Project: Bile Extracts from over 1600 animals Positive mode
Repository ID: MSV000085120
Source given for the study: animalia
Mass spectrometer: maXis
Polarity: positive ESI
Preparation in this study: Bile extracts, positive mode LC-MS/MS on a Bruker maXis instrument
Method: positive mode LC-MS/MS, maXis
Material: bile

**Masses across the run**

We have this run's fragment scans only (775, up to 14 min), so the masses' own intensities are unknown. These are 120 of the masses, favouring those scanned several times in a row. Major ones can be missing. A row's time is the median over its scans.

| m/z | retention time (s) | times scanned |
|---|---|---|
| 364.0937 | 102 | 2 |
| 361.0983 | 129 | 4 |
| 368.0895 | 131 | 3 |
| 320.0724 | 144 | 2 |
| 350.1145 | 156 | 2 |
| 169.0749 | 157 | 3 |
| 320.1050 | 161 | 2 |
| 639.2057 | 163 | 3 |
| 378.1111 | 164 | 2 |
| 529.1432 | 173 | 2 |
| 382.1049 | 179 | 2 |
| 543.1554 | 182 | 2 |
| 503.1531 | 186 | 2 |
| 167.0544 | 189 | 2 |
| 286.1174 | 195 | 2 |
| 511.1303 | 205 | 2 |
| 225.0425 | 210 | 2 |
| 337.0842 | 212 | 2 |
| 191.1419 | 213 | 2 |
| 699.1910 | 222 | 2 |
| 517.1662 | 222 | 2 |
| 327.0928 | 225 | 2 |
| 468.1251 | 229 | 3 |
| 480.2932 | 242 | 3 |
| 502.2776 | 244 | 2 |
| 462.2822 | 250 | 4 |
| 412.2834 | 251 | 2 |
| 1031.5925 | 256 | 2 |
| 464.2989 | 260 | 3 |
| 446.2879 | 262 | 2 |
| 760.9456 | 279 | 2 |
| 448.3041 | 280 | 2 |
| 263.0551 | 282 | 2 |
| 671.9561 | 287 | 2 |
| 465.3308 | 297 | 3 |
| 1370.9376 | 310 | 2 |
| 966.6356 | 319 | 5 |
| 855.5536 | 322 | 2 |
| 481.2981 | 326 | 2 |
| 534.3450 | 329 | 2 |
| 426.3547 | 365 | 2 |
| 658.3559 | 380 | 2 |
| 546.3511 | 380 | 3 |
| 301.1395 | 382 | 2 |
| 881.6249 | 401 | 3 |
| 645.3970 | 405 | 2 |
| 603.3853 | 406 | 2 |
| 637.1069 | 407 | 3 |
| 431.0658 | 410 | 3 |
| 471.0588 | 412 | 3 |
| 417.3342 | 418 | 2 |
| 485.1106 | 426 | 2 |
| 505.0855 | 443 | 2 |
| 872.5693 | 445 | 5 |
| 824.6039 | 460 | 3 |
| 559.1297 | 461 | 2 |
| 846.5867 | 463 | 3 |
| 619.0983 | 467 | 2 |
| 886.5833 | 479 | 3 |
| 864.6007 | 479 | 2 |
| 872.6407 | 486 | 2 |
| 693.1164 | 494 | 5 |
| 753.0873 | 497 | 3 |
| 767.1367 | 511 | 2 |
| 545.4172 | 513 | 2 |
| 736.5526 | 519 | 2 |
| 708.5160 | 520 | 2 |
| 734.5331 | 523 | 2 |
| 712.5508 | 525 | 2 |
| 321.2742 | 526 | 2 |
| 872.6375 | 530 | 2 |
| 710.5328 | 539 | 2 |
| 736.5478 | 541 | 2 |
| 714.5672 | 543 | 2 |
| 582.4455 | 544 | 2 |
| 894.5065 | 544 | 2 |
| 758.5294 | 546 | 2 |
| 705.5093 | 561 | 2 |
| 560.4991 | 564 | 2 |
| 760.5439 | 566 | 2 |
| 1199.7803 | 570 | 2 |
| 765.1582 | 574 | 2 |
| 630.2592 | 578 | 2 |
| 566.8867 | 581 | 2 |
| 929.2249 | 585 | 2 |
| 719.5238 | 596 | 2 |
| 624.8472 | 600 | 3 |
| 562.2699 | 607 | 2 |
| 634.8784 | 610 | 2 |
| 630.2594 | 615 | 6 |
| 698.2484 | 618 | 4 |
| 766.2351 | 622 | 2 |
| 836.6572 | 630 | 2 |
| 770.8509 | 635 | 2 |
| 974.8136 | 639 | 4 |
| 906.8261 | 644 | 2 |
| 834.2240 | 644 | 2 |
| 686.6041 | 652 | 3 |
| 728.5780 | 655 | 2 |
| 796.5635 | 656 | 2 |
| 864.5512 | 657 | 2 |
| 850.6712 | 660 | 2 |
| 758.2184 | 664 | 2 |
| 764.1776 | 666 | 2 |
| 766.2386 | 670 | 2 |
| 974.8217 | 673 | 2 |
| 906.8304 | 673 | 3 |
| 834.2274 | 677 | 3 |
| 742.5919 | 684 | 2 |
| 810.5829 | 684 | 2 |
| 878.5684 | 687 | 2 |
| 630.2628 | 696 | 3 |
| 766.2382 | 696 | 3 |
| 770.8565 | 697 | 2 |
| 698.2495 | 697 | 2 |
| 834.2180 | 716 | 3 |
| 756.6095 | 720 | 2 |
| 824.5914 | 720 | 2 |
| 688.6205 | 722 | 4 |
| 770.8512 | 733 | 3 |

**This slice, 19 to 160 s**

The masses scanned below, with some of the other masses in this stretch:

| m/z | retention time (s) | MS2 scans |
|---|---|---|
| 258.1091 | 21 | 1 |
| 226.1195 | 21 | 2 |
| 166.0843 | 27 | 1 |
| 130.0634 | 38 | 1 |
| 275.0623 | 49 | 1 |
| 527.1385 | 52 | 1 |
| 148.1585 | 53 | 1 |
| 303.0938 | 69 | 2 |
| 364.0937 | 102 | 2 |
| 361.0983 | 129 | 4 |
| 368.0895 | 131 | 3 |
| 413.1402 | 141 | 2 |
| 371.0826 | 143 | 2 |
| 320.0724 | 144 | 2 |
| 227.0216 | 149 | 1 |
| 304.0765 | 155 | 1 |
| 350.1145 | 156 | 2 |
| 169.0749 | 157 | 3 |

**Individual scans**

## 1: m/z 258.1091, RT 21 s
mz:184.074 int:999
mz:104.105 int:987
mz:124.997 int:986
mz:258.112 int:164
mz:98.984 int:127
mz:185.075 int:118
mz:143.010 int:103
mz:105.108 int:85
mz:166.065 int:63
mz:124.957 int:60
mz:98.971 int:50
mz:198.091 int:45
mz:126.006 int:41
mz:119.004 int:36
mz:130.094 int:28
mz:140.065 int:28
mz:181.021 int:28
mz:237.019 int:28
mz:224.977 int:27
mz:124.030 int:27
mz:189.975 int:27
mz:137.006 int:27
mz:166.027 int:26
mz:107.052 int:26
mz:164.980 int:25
Ion formula C8H21NO6P+; adduct and structure open. A better scan would help confirm this.

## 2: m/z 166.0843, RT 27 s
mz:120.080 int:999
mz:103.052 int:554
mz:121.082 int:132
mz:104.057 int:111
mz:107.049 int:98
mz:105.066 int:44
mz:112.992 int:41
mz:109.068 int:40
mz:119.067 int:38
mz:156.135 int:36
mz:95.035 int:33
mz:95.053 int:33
[M+H]+ of C9H11NO2, probably Phenylalanine, NC(Cc1ccccc1)C(=O)O. A better scan would help confirm this.
Ranked candidates for C9H11NO2 [M+H]+:
  Phenylalanine, NC(Cc1ccccc1)C(=O)O, p=0.71
  something else, p=0.29

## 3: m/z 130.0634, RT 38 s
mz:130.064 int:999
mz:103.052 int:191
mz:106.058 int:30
Losses from the precursor: HCN to 103.052. Ion formula C9H8N+; adduct and structure open. A better scan would help confirm this.

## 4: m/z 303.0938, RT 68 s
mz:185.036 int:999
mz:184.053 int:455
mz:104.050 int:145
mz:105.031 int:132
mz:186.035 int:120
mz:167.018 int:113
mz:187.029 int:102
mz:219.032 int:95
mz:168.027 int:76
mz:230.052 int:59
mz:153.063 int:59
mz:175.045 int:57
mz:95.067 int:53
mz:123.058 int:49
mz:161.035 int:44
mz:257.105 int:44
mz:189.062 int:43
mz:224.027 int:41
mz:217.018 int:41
[M+Na]+ of C13H16N2O5; probably Asp-Phe, NC(CC(=O)O)C(=O)NC(Cc1ccccc1)C(=O)O or a near isomer. This ion alone may not settle the call.

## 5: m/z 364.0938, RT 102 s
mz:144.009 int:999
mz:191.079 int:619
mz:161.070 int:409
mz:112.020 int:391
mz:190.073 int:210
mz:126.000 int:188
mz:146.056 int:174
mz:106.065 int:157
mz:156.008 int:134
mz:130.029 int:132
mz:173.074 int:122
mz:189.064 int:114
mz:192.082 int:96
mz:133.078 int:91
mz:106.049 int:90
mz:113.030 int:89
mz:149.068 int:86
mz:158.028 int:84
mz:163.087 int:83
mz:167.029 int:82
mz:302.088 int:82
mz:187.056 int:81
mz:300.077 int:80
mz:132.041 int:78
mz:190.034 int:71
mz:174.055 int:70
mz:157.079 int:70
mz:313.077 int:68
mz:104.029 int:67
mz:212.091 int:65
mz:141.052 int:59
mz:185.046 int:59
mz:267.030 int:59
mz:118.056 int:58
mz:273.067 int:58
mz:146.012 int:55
Small ions: 106.049 C3H8NO3+. Tentative formulas, best first: C16H18N3O5S+, score 0.10. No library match.

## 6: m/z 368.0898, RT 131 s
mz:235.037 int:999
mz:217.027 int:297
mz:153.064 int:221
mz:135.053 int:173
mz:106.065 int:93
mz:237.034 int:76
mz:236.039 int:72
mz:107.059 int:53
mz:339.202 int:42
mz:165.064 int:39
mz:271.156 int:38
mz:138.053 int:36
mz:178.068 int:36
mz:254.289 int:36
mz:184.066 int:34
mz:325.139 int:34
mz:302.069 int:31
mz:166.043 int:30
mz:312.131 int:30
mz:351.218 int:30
Small ions: 106.065 C7H8N+. Tentative formulas, best first: C15H18N3O6S+, score 0.43. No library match.

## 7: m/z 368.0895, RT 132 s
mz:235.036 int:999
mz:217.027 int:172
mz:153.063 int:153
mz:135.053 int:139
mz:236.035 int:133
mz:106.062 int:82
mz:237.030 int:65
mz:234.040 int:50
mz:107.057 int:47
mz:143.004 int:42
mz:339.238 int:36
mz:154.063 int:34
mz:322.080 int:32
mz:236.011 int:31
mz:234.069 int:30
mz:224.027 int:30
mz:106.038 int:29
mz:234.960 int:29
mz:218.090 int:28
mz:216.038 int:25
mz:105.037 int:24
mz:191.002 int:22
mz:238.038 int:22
Tentative formulas, best first: C15H18N3O6S+, score 0.70; C18H14N3O6+, score 0.09. If right, neutral C15H17N3O6S, [M+H]+. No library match.

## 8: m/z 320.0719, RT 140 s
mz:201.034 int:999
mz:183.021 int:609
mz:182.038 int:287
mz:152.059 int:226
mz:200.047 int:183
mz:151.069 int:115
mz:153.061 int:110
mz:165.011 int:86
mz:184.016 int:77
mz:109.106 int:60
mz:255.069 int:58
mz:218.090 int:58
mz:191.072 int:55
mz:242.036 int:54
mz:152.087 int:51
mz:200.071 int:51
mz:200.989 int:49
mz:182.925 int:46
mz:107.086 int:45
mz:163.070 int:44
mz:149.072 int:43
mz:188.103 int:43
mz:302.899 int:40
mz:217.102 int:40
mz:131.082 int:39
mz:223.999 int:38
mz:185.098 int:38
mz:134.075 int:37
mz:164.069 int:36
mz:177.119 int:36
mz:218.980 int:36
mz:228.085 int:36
Tentative formulas, best first: C12H19NO5PS+, score 0.30. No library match.

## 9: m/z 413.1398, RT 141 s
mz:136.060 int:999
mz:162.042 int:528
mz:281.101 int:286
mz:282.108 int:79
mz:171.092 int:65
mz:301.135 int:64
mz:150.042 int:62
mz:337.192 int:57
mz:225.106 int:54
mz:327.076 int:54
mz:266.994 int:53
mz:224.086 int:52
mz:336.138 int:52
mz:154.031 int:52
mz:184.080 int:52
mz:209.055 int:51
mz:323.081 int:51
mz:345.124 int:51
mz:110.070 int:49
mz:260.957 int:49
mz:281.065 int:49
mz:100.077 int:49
[M+H]+ of C15H20N6O8, probably N6-Threonylcarbamoyladenosine, CC(O)C(NC(=O)Nc1ncnc2c1ncn2C1OC(CO)C(O)C1O)C(=O)O. Class: Purine nucleosides.
Ranked candidates for C15H20N6O8 [M+H]+:
  N6-Threonylcarbamoyladenosine, CC(O)C(NC(=O)Nc1ncnc2c1ncn2C1OC(CO)C(O)C1O)C(=O)O, p=0.74
  something else, p=0.26

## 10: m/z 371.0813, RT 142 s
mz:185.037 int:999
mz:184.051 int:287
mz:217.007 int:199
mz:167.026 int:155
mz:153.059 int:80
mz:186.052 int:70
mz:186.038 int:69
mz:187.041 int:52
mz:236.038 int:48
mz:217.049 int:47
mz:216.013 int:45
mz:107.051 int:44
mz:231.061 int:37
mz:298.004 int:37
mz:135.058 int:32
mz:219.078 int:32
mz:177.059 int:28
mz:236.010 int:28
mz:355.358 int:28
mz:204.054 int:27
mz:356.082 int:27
Tentative formulas, best first: C17H15N4O4S+, score 0.12. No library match.

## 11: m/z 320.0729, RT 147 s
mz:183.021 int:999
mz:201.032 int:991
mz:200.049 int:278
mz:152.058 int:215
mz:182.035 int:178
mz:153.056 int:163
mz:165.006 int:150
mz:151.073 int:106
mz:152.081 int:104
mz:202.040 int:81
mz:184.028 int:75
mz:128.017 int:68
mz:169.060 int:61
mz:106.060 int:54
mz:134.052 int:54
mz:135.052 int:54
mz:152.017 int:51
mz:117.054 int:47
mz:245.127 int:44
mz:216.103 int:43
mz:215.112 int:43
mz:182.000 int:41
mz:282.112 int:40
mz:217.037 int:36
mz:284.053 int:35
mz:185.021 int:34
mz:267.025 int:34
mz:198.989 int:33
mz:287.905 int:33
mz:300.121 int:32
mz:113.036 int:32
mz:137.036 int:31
Tentative formulas, best first: C11H18N3O4S2+, score 0.08. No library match.

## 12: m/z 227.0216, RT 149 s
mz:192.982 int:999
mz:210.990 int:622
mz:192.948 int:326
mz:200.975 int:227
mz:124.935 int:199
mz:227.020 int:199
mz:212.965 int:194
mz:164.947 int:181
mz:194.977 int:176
Likely inorganic or metal-containing ion. A better scan would help confirm this.

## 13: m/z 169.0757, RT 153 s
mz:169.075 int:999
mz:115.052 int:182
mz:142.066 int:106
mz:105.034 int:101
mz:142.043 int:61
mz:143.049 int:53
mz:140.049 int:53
C11H9N2+; most likely C11H8N2 as [M+H]+. No structure assigned.

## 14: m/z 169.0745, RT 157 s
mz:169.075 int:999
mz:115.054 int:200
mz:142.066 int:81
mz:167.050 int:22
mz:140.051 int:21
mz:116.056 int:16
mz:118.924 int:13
Tentatively Norharman, c1ccc2c(c1)[nH]c1cnccc12 (C11H8N2, [M+H]+).
Ranked candidates for C11H8N2 [M+H]+:
  Norharman, c1ccc2c(c1)[nH]c1cnccc12, p=0.53
  5-Carboline, c1ccc2c(c1)[nH]c1ccncc12, p=0.04
  something else, p=0.43

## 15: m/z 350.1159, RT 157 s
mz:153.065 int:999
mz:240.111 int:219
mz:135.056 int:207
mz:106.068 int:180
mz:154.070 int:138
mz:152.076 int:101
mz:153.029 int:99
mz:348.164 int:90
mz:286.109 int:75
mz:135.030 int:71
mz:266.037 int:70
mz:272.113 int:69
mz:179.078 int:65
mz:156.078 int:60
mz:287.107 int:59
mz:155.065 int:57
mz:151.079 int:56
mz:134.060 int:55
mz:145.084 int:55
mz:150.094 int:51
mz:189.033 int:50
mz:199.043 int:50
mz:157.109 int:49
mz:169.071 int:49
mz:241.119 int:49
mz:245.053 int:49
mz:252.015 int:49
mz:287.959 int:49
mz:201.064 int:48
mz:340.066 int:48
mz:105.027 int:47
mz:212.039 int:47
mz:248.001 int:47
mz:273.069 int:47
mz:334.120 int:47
Ion formula probably C16H20N3O4S+.

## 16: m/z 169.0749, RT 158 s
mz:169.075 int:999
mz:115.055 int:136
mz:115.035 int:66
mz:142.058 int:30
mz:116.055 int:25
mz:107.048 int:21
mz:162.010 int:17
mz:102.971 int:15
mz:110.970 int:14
Ion formula C11H9N2+; adduct and structure open. A better scan would help confirm this.

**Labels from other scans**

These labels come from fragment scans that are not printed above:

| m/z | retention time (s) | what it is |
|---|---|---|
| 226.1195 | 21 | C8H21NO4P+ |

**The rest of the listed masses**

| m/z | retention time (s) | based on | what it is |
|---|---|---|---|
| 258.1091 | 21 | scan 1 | probably C8H21NO6P+ |
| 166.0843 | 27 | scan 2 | likely Phenylalanine, C9H11NO2 [M+H]+ |
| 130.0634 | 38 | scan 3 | probably C9H8N+ |
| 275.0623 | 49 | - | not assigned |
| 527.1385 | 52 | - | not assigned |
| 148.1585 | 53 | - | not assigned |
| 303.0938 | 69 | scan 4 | likely Asp-Phe or an isomer, C13H16N2O5 [M+Na]+ |
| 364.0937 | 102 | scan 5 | not assigned |
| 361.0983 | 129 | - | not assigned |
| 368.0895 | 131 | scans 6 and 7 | not assigned |
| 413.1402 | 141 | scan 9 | likely N6-Threonylcarbamoyladenosine, C15H20N6O8 [M+H]+ |
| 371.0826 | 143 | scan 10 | not assigned |
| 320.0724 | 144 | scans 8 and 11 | not assigned |
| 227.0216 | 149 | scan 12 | probably an inorganic or metal-containing ion |
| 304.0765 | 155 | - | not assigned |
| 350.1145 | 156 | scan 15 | tentatively C16H20N3O4S+ |
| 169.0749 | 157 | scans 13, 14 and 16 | tentatively Norharman, C11H8N2 [M+H]+ |